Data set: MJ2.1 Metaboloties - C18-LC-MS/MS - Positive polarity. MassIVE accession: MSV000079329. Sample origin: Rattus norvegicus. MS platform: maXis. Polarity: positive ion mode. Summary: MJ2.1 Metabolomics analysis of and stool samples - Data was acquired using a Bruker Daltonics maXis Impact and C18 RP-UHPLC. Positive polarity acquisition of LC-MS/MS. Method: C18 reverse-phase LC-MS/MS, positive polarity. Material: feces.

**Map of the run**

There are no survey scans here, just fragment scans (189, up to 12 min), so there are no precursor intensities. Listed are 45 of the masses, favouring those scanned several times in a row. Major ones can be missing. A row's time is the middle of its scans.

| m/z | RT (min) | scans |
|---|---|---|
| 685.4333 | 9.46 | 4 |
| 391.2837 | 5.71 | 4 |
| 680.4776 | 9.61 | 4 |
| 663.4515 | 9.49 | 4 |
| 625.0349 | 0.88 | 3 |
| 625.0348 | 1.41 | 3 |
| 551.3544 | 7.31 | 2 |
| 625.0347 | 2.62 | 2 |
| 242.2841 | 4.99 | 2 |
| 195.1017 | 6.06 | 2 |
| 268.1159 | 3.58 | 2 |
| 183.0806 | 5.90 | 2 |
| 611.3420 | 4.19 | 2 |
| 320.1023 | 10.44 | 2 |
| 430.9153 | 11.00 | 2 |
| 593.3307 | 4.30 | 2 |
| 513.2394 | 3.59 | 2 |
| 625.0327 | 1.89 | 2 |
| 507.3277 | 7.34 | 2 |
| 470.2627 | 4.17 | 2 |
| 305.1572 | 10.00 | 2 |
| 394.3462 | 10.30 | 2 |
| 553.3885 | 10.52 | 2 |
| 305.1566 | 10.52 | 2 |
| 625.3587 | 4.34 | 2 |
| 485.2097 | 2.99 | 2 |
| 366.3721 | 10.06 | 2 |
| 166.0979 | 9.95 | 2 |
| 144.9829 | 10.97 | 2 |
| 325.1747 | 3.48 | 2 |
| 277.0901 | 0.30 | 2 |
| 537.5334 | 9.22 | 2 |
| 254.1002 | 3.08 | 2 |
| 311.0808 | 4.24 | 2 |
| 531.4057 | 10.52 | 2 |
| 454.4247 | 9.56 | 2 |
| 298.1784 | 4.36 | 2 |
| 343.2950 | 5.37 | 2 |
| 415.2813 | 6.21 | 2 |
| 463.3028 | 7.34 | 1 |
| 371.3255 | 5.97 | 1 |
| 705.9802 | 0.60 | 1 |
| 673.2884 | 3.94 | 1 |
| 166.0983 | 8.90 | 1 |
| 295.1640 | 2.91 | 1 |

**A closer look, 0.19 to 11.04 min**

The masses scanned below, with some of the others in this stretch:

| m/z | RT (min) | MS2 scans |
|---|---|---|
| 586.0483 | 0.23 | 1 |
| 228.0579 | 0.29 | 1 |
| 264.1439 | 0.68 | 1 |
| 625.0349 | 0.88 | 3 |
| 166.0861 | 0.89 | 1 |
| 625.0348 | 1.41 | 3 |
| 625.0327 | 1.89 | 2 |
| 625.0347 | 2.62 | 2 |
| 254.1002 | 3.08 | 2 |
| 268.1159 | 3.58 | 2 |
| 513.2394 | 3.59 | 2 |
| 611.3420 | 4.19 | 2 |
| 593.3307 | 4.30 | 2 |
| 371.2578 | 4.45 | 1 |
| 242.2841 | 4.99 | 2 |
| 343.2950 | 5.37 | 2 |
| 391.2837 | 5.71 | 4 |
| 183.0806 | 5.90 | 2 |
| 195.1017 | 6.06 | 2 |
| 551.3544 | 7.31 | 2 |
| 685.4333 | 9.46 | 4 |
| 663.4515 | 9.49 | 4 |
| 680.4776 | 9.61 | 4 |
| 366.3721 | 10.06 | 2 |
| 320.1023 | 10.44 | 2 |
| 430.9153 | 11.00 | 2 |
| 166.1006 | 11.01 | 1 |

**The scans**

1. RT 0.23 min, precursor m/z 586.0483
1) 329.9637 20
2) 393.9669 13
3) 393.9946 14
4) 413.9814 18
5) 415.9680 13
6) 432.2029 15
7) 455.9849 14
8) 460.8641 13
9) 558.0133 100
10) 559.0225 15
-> Likely inorganic or metal-containing ion. Confidence 0.65.

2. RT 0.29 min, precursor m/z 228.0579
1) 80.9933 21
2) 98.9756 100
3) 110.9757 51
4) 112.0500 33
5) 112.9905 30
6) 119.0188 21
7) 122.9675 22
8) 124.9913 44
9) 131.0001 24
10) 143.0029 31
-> Low-mass fragments fit 112.0500 C4H6N3O+.

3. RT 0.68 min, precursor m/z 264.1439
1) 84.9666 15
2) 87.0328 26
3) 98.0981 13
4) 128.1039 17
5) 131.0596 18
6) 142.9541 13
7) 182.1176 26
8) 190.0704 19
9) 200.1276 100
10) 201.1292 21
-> Best ion formula, uncertain: C11H22NO6+. Much of the strong signal is not assigned to this ion.

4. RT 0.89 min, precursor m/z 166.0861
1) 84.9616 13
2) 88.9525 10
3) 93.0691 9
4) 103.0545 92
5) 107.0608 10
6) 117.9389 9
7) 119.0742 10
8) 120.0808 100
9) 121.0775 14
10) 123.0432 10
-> Ion C9H12NO2+, likely [M+H]+ of C9H11NO2; structure open. Confidence 0.95.
Candidates for C9H11NO2 [M+H]+, with the chance of each:
  Phenylalanine, NC(Cc1ccccc1)C(=O)O (38%)
  not listed (62%)
Peak formulas, by exact mass:
  123.0432 C7H7O2+ loss of C2H5N
  120.0808 C8H10N+ loss of CH2O2
  103.0545 C8H7+ loss of CH5NO2
  93.0691 C7H9+ loss of C2H3NO2

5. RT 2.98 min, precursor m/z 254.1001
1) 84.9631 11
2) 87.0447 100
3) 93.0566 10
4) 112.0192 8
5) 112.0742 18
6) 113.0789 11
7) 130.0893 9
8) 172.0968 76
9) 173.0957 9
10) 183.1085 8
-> Ion formula C10H17NNaO5+; adduct and structure open. Another ion of the same compound would help confirm this. Confidence 0.91.
Peak formulas, by exact mass:
  172.0968 C8H14NO3+ loss of C2H3NaO2
  112.0742 C4H11NNaO+
  93.0566 C6H7N+•
  87.0447 C4H7O2+

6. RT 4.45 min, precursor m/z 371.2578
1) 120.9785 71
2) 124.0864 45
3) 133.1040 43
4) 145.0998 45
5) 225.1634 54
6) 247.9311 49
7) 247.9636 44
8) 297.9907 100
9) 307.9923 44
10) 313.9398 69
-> Best ion formula, uncertain: C24H35O3+. Much of the strong signal is not assigned to this ion.

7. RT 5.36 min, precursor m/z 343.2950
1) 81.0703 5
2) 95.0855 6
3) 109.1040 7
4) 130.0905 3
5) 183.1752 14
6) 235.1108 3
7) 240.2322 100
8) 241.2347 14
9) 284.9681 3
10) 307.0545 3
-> Ion formula C19H39N2O3+; adduct and structure open. Confidence 1.00. Likely class: Carboxylic acids and derivatives.
Peak formulas, by exact mass:
  240.2322 C15H30NO+
  183.1752 C12H23O+
  95.0855 C7H11+
  81.0703 C6H9+

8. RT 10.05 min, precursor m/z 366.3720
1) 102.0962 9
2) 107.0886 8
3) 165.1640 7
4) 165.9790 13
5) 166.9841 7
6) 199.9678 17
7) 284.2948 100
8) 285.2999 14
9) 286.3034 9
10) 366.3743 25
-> Ion formula C24H48NO+; adduct and structure open. Confidence 0.92.
Peak formulas, by exact mass:
  366.3743 C24H48NO+ (precursor)
  284.2948 C18H38NO+ loss of C6H10
  165.1640 C12H21+

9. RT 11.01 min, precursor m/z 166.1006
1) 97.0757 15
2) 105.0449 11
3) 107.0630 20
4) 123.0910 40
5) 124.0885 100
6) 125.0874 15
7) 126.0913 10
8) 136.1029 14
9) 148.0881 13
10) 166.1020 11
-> No annotation.

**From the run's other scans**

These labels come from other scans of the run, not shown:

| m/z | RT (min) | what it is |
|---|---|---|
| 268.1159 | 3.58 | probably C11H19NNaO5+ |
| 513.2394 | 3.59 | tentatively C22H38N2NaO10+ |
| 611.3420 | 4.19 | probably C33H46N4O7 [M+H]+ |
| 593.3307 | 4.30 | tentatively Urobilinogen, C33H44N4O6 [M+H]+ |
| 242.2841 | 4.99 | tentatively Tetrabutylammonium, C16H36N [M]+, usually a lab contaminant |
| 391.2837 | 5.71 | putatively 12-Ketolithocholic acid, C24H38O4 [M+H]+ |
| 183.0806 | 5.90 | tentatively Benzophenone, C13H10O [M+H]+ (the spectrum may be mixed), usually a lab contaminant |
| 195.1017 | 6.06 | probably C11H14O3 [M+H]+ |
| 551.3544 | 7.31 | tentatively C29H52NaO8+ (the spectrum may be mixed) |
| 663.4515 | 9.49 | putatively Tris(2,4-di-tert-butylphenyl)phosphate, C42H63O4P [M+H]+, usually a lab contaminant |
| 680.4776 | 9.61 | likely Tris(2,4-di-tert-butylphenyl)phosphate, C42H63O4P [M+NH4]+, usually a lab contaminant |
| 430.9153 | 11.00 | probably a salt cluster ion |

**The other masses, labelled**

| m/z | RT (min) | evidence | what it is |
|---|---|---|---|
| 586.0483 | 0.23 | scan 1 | probably an inorganic or metal-containing ion |
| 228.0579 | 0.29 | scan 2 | not assigned |
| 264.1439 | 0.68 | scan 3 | tentatively C11H22NO6+ (the spectrum may be mixed) |
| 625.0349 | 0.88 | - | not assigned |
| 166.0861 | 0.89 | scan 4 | probably C9H11NO2 [M+H]+ |
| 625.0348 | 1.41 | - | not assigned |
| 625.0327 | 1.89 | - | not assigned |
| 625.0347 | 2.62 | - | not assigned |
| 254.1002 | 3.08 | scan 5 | probably C10H17NNaO5+ |
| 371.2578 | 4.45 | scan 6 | tentatively C24H35O3+ (the spectrum may be mixed) |
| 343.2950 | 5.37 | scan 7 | C19H39N2O3+ |
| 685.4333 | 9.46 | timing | probably [M+Na]+ of the molecule that gives 663.4515 (putatively Tris(2,4-di-tert-butylphenyl)phosphate), usually a lab contaminant |
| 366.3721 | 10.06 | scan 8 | C24H48NO+ |
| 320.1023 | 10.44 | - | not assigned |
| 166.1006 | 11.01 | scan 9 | not assigned |

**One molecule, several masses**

- At 9.49 min, 2 masses probably come from one molecule, putatively Tris(2,4-di-tert-butylphenyl)phosphate (C42H63O4P), usually a lab contaminant: 663.4515 [M+H]+ and 685.4333 [M+Na]+.